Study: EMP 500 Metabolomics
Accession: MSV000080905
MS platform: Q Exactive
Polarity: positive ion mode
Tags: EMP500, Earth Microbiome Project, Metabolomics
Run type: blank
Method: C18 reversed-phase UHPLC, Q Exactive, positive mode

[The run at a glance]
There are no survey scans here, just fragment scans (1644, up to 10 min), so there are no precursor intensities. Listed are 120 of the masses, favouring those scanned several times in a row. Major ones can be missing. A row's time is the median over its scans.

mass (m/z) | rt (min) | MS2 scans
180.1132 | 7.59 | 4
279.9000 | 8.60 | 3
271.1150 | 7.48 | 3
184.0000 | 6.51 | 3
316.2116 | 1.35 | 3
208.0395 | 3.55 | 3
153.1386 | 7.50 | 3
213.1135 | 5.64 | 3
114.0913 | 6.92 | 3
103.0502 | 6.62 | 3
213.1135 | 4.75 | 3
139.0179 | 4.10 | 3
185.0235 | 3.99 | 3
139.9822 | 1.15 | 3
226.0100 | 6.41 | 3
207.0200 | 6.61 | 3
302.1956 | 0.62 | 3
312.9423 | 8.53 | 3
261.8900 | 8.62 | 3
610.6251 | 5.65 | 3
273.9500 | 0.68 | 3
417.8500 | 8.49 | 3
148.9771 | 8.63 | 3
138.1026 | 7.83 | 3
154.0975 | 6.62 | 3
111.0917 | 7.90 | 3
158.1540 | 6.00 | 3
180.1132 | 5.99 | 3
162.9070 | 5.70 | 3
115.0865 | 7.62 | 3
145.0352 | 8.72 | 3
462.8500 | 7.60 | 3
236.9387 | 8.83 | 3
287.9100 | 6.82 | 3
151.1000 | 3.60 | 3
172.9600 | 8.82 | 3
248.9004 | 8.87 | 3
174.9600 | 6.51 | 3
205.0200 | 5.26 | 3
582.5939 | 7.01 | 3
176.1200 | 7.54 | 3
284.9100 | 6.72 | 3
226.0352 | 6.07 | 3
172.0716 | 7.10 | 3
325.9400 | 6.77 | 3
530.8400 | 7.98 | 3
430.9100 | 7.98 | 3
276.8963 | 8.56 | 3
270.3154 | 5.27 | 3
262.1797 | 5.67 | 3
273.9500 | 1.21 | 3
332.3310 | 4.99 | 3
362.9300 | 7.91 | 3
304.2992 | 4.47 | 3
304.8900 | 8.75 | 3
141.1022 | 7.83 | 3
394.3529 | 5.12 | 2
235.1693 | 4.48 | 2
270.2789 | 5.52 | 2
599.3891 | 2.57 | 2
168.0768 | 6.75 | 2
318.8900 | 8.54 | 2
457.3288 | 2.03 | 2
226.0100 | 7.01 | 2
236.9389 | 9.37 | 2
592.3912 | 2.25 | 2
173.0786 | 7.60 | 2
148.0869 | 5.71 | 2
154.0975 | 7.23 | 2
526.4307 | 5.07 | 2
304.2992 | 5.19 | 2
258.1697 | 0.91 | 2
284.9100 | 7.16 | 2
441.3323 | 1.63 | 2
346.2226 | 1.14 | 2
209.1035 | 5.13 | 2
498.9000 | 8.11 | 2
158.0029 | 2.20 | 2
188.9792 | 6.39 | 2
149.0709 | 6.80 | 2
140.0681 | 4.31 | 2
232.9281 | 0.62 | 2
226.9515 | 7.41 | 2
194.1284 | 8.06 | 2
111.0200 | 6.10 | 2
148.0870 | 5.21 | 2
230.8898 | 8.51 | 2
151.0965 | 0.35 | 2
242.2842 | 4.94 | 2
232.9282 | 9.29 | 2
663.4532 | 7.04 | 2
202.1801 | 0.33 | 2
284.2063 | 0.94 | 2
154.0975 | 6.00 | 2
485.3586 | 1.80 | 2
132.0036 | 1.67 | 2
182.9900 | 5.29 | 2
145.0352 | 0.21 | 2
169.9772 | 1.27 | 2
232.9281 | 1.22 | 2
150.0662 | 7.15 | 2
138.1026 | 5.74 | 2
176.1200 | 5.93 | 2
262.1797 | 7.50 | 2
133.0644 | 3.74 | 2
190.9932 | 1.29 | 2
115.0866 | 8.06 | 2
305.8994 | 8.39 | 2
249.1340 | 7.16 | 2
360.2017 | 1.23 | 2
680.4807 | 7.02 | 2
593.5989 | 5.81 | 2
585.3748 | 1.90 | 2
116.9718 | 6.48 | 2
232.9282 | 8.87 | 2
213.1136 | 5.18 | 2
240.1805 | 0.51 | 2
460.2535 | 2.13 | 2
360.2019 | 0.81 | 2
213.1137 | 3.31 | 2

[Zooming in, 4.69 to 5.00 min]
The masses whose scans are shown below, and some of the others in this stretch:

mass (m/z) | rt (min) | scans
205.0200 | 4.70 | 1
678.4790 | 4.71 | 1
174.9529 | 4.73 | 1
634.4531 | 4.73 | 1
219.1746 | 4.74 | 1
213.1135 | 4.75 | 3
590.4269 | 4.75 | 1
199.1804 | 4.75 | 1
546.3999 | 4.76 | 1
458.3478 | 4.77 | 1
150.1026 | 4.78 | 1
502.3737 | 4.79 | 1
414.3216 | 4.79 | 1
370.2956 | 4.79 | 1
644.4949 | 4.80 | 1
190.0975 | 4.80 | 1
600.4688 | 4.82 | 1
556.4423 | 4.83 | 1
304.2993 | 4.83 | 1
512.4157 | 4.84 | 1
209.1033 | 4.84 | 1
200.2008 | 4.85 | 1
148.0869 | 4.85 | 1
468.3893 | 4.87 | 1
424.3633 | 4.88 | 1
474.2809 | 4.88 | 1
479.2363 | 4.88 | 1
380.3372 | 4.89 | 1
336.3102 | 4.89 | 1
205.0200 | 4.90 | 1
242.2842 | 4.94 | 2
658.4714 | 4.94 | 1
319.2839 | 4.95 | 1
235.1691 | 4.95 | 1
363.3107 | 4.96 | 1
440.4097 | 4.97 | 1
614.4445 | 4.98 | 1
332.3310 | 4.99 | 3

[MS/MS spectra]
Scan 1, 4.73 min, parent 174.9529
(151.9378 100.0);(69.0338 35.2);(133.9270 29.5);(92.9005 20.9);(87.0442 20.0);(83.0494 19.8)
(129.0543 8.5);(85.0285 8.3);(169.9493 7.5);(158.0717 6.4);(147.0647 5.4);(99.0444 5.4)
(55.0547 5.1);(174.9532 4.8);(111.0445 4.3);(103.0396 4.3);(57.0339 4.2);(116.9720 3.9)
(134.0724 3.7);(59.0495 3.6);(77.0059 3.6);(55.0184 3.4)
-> Reads as inorganic or metal-containing ion. This scan alone may not settle the call. Estimated probability 0.77.

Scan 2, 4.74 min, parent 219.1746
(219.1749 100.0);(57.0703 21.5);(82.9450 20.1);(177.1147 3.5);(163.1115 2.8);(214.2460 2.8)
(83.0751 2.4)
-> The ion is C15H23O+. This scan alone may not settle the call.

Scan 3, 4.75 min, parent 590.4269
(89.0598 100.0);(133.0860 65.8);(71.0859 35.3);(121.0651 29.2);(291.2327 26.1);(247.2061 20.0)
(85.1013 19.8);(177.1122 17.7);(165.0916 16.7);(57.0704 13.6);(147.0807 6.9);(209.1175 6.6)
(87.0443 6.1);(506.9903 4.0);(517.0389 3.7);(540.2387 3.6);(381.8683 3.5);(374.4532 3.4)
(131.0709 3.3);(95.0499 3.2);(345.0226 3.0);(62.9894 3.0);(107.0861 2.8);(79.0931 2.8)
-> [M+NH4]+ of C31H56O9; a weak lead is CCCCCCCCCc1ccc(OCCOCCOCCOCCOCCOCCOCCOCCO)cc1 or something close to it. Estimated probability 0.53. Likely class: Phenol ethers.
Candidates for C31H56O9 [M+NH4]+, with the chance of each: CCCCCCCCCc1ccc(OCCOCCOCCOCCOCCOCCOCCOCCO)cc1, p=0.42; CCCCCCC(C)(C)c1ccc(OCCOCCOCCOCCOCCOCCOCCOCCO)cc1, p=0.07; CCC(C)CCC(CC)c1ccc(OCCOCCOCCOCCOCCOCCOCCOCCO)cc1, p=0.03; other, p=0.48
Fragment ions: 57.0704: C4H9+; 71.0859: C5H11+; 85.1013: C6H13+; 87.0443: C4H7O2+; 121.0651: C8H9O+; 147.0807: C10H11O+; 165.0916: C10H13O2+; 209.1175: C12H17O3+; 247.2061: C17H27O+; 291.2327: C19H31O2+

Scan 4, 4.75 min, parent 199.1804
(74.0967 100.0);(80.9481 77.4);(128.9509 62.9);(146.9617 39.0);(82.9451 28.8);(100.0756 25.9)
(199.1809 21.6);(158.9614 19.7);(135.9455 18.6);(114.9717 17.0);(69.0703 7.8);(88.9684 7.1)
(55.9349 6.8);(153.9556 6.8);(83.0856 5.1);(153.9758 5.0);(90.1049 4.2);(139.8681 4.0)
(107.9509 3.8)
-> Tentative composition C11H23N2O+. Much of the strong signal is not assigned to this ion.

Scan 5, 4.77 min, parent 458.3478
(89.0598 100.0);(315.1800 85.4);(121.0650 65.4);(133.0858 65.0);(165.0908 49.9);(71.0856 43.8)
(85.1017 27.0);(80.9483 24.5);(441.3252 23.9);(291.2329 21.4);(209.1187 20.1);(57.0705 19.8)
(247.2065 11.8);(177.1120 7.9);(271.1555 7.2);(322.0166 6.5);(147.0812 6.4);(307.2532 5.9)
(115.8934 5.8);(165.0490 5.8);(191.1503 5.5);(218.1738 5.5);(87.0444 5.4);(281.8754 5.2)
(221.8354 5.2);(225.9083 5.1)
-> C25H48NO6+; most likely C25H44O6 as [M+NH4]+. No structure assigned. Estimated probability 0.97. Likely class: Benzene and substituted derivatives.
Candidates for C25H44O6 [M+NH4]+, with the chance of each: CCCCCCC(C)(C)c1ccc(OCCOCCOCCOCCOCCO)cc1, p=0.28; CCCCCCCCCc1ccc(OCCOCCOCCOCCOCCO)cc1, p=0.14; other, p=0.58
Fragment ions: 57.0705: C4H9+; 71.0856: C5H11+; 85.1017: C6H13+; 87.0444: C4H7O2+; 121.0650: C8H9O+; 147.0812: C10H11O+; 165.0908: C10H13O2+; 247.2065: C17H27O+; 271.1555: C14H23O5+; 315.1800: C16H27O6+

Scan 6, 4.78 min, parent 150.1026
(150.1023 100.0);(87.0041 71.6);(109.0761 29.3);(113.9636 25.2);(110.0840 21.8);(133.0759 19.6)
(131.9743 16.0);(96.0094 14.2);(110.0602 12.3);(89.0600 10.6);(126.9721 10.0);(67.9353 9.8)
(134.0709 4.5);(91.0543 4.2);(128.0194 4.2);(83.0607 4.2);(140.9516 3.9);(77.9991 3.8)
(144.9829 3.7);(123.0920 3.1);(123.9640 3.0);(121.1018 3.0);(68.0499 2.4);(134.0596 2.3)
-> The ion is C8H12N3+. This scan alone may not settle the call.

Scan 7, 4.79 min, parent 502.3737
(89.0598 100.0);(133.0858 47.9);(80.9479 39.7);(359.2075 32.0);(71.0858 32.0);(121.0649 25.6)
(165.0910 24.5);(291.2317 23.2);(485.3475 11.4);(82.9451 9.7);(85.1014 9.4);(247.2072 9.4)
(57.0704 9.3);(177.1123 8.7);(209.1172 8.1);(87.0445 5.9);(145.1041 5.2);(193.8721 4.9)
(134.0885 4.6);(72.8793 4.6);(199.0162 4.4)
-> C27H52NO7+; most likely C27H48O7 as [M+NH4]+. No structure assigned. Estimated probability 0.95.
Candidates for C27H48O7 [M+NH4]+, with the chance of each: CCCCCCC(C)(C)c1ccc(OCCOCCOCCOCCOCCOCCO)cc1, p=0.21; CCCCCCCCCc1ccc(OCCOCCOCCOCCOCCOCCO)cc1, p=0.14; other, p=0.65
Fragment ions: 57.0704: C4H9+; 71.0858: C5H11+; 85.1014: C6H13+; 87.0445: C4H7O2+; 121.0649: C8H9O+; 165.0910: C10H13O2+; 209.1172: C12H17O3+; 247.2072: C17H27O+; 359.2075: C18H31O7+; 485.3475: C27H49O7+ (NH3 lost)

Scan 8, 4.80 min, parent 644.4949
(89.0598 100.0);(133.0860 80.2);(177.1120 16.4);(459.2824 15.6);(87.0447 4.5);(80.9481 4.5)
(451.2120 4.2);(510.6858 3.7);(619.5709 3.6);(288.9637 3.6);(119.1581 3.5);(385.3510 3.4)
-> C32H70NO11+; most likely C32H66O11 as [M+NH4]+. No structure assigned. Estimated probability 0.89.
Candidates for C32H66O11 [M+NH4]+, with the chance of each: CCCCCCCCCCCCOCCOCCOCCOCCOCCOCCOCCOCCOCCOCCO, p=0.37; CC(C)CC(C)CC(CC(C)C)OCCOCCOCCOCCOCCOCCOCCOCCOCCOCCO, p=0.06; CCCCCCCCCCC(C)OCCOCCOCCOCCOCCOCCOCCOCCOCCOCCO (in silico), p=0.04; other, p=0.53
Fragment ions: 87.0447: C4H7O2+; 89.0598: C4H9O2+; 133.0860: C6H13O3+; 177.1120: C8H17O4+; 459.2824: C20H43O11+

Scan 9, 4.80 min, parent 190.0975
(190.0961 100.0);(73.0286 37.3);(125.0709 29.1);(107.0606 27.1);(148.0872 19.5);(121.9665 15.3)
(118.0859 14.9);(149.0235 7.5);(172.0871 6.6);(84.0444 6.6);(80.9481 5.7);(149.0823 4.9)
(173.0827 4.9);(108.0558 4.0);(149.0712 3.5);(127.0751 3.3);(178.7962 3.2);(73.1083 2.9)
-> Neutral losses: H2O to 172.0871, C2H2O to 148.0872. Small ions: 107.0606 C6H7N2+, 84.0444 C4H6NO+. No formula scored well. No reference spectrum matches.

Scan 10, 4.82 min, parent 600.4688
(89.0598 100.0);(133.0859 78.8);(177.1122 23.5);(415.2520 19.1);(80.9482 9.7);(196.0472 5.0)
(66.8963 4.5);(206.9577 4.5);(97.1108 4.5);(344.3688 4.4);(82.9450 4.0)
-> Likely Polidocanol, CCCCCCCCCCCCOCCOCCOCCOCCOCCOCCOCCOCCOCCO or a close isomer (C30H62O10, [M+NH4]+). Estimated probability 0.71. Likely class: Organooxygen compounds.
Fragment ions: 89.0598: C4H9O2+; 133.0859: C6H13O3+; 177.1122: C8H17O4+; 415.2520: C18H39O10+

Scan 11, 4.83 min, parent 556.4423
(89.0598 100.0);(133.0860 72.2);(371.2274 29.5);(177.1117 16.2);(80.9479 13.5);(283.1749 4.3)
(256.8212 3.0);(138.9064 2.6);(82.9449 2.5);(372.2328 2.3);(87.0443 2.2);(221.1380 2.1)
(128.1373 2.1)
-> Likely Octaethylene glycol monododecyl ether, CCCCCCCCCCCCOCCOCCOCCOCCOCCOCCOCCOCCO or a close isomer (C28H58O9, [M+NH4]+). Estimated probability 0.74. Likely class: Organooxygen compounds.
Fragment ions: 89.0598: C4H9O2+; 133.0860: C6H13O3+; 177.1117: C8H17O4+; 283.1749: C12H27O7+; 371.2274: C16H35O9+

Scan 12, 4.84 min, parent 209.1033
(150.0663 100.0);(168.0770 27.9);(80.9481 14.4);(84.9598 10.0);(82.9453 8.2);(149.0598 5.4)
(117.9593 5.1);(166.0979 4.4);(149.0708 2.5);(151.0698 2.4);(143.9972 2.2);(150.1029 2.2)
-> Tentative composition C9H13N4O2+. This ion alone may not settle the call. Estimated probability 0.69.
Fragment ions: 150.0663: C7H8N3O+ (C2H5NO lost); 166.0979: C8H12N3O+ (HNCO lost); 168.0770: C7H10N3O2+ (C2H3N lost)

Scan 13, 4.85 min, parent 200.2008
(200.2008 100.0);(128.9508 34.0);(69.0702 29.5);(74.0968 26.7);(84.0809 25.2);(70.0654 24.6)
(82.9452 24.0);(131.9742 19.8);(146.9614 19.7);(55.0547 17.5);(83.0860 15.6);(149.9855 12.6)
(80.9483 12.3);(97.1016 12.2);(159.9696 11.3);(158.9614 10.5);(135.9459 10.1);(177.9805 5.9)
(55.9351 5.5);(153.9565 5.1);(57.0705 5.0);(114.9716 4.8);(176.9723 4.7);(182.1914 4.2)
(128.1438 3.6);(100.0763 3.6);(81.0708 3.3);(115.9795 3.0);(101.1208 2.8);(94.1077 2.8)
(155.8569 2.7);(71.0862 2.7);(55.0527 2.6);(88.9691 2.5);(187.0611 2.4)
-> C12H26NO+; most likely C12H25NO as [M+H]+. No structure assigned.

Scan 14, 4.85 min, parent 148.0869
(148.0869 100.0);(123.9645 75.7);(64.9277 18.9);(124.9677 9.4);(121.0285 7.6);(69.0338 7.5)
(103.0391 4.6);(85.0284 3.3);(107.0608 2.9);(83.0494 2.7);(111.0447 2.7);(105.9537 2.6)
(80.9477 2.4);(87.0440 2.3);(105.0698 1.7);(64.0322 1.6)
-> Tentative composition C8H10N3+. This scan alone may not settle the call.

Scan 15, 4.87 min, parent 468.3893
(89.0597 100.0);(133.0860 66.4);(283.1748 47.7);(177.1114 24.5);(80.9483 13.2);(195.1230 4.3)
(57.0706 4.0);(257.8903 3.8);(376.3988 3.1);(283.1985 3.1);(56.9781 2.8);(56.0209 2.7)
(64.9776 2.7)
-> C24H54NO7+; most likely C24H50O7 as [M+NH4]+. No structure assigned. Estimated probability 0.89.
Candidates for C24H50O7 [M+NH4]+, with the chance of each: Hexaethylene glycol monododecyl ether, CCCCCCCCCCCCOCCOCCOCCOCCOCCOCCO, p=0.15; CCCCCCCCCCC(C)OCCOCCOCCOCCOCCOCCO (in silico), p=0.05; CCCCCCCC(CCCC)OCCOCCOCCOCCOCCOCCO, p=0.04; other, p=0.76
Fragment ions: 195.1230: C8H19O5+; 283.1748: C12H27O7+

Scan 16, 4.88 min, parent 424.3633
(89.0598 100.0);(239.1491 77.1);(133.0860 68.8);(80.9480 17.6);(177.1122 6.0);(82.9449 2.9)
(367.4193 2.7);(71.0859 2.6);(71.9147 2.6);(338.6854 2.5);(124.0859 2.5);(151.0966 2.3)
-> Likely Laureth-5, CCCCCCCCCCCCOCCOCCOCCOCCOCCO or a close isomer (C22H46O6, [M+NH4]+). Estimated probability 0.76. Likely class: Organooxygen compounds.
Candidates for C22H46O6 [M+NH4]+, with the chance of each: Laureth-5, CCCCCCCCCCCCOCCOCCOCCOCCOCCO, p=0.48; CCCCCCCCCCC(C)OCCOCCOCCOCCOCCO, p=0.17; CCCCCCCCCC(CC)OCCOCCOCCOCCOCCO, p=0.09; CCCCCCCC(CCCC)OCCOCCOCCOCCOCCO, p=0.04; other, p=0.22
Fragment ions: 239.1491: C10H23O6+

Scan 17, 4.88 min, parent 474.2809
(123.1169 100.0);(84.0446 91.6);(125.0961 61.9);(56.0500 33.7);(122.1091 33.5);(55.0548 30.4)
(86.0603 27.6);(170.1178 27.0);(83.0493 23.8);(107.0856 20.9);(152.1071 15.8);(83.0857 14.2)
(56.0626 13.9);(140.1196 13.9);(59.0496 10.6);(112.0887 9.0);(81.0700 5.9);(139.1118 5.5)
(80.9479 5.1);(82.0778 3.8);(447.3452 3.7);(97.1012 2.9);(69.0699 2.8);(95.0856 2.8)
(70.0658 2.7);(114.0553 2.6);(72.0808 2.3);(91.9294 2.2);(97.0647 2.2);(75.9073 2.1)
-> C22H40N3O8+; most likely C22H36N2O8 as [M+NH4]+. No structure assigned. This ion alone may not settle the call. Estimated probability 0.86.
Fragment ions: 55.0548: C4H7+; 56.0500: C3H6N+; 59.0496: C3H7O+; 81.0700: C6H9+; 83.0493: C5H7O+; 83.0857: C6H11+; 84.0446: C4H6NO+; 86.0603: C4H8NO+; 107.0856: C8H11+; 123.1169: C9H15+; 125.0961: C8H13O+; 139.1118: C9H15O+; 152.1071: C9H14NO+; 170.1178: C9H16NO2+

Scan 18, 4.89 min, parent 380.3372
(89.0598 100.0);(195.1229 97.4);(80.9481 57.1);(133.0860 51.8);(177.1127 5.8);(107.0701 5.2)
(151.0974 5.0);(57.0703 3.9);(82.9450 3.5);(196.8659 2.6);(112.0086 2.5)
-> [M+NH4]+ of C20H42O5; a weak lead is 3,6,9,12-Tetraoxatetracosan-1-ol, CCCCCCCCCCCCOCCOCCOCCOCCO or something close to it. Estimated probability 0.52.
Fragment ions: 107.0701: C4H11O3+; 151.0974: C6H15O4+; 195.1229: C8H19O5+

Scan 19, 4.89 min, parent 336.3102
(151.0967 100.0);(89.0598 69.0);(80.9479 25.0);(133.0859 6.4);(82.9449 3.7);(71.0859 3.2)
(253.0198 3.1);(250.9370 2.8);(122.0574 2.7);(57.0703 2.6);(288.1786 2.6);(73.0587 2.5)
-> Likely Triethylene Glycol Monododecyl Ether, CCCCCCCCCCCCOCCOCCOCCO or a close isomer (C18H38O4, [M+NH4]+). Estimated probability 0.77.
Fragment ions: 151.0967: C6H15O4+

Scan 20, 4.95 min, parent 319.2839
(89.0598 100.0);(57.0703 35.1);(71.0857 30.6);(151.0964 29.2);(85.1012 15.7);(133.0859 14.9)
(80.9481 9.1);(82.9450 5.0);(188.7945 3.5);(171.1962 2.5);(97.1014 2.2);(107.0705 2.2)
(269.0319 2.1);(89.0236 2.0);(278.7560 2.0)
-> Appears at about the same time as scan 19, and together they fit one molecule, C18H38O4, as [M+NH4]+ there and [M+H]+ here. Putatively Triethylene Glycol Monododecyl Ether (C18H38O4, [M+H]+): C(C)CCCCCCCCCCOCCOCCOCCO The spectrum does not place double bonds or branches.
Fragment ions: 57.0703: C4H9+; 71.0857: C5H11+; 85.1012: C6H13+; 97.1014: C7H13+; 107.0705: C4H11O3+; 151.0964: C6H15O4+

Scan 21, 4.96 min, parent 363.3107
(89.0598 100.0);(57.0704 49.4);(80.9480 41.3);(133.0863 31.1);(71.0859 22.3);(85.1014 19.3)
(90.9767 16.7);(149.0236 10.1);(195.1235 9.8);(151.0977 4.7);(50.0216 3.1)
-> Comes out with scan 18, and the two masses fit one molecule, C20H42O5, as [M+NH4]+ there and [M+H]+ here. Likely 3,6,9,12-Tetraoxatetracosan-1-ol, CCCCCCCCCCCCOCCOCCOCCOCCO or a close isomer (C20H42O5, [M+H]+). Estimated probability 0.88. Likely class: Organooxygen compounds.
Fragment ions: 57.0704: C4H9+; 71.0859: C5H11+; 85.1014: C6H13+; 195.1235: C8H19O5+

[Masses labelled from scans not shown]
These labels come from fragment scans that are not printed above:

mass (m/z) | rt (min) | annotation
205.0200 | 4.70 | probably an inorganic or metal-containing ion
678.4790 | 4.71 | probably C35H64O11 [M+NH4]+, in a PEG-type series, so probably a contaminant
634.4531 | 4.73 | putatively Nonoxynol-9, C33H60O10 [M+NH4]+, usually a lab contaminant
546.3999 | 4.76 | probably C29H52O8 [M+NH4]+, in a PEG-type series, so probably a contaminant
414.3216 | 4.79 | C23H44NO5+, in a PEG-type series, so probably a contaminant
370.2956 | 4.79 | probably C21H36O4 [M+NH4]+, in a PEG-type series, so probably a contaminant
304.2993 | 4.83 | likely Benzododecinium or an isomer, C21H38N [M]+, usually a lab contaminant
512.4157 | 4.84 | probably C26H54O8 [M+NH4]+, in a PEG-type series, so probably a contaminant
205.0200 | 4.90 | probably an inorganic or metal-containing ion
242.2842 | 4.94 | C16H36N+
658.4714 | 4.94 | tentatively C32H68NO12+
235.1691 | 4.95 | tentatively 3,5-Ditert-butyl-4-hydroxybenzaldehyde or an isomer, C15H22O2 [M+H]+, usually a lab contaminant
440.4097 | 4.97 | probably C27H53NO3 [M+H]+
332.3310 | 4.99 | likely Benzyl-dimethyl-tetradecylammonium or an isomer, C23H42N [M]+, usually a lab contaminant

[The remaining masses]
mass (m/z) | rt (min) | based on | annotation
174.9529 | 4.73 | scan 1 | probably an inorganic or metal-containing ion
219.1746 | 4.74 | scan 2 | probably C15H23O+
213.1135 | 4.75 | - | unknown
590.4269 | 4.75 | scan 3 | tentatively CCCCCCCCCc1ccc(OCCOCCOCCOCCOCCOCCOCCOCCO)cc1 or an isomer, C31H56O9 [M+NH4]+, usually a lab contaminant
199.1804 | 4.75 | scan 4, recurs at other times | tentatively C11H23N2O+ (the spectrum may be mixed) (perhaps background, or a peak's tail)
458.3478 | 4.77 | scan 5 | probably C25H44O6 [M+NH4]+, in a PEG-type series, so probably a contaminant
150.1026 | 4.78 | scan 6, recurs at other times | probably C8H12N3+ (perhaps background, or a peak's tail)
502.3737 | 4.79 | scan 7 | probably C27H48O7 [M+NH4]+, in a PEG-type series, so probably a contaminant
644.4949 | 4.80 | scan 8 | probably C32H66O11 [M+NH4]+, in a PEG-type series, so probably a contaminant
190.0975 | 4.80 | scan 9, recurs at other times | unknown (perhaps background, or a peak's tail)
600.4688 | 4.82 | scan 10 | likely Polidocanol or an isomer, C30H62O10 [M+NH4]+, usually a lab contaminant
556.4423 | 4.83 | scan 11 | likely Octaethylene glycol monododecyl ether or an isomer, C28H58O9 [M+NH4]+, usually a lab contaminant
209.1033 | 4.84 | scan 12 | tentatively C9H13N4O2+
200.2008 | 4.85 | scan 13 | probably C12H25NO [M+H]+
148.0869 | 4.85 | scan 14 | tentatively C8H10N3+
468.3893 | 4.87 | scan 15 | probably C24H50O7 [M+NH4]+, in a PEG-type series, so probably a contaminant
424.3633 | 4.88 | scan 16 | likely Laureth-5 or an isomer, C22H46O6 [M+NH4]+, usually a lab contaminant
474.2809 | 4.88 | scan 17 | probably C22H36N2O8 [M+NH4]+
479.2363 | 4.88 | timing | probably [M+Na]+ of the molecule that gives 474.2809 (C22H36N2O8)
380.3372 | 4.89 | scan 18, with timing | probably [M+NH4]+ of the molecule that gives 363.3107 (likely 3,6,9,12-Tetraoxatetracosan-1-ol or an isomer), usually a lab contaminant
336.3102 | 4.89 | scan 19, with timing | probably [M+NH4]+ of the molecule that gives 319.2839 (putatively Triethylene Glycol Monododecyl Ether or an isomer), usually a lab contaminant
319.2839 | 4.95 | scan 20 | putatively Triethylene Glycol Monododecyl Ether or an isomer, C18H38O4 [M+H]+, usually a lab contaminant
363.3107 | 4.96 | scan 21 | likely 3,6,9,12-Tetraoxatetracosan-1-ol or an isomer, C20H42O5 [M+H]+, usually a lab contaminant
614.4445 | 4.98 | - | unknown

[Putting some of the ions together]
- At 4.88 min, 2 masses probably come from one molecule, C22H36N2O8: 474.2809 [M+NH4]+ and 479.2363 [M+Na]+.
- At 4.95 min, 2 masses probably come from one molecule, putatively Triethylene Glycol Monododecyl Ether or an isomer (C18H38O4), usually a lab contaminant: 319.2839 [M+H]+ and 336.3102 [M+NH4]+.
- At 4.96 min, 2 masses probably come from one molecule, likely 3,6,9,12-Tetraoxatetracosan-1-ol or an isomer (C20H42O5), usually a lab contaminant: 363.3107 [M+H]+ and 380.3372 [M+NH4]+.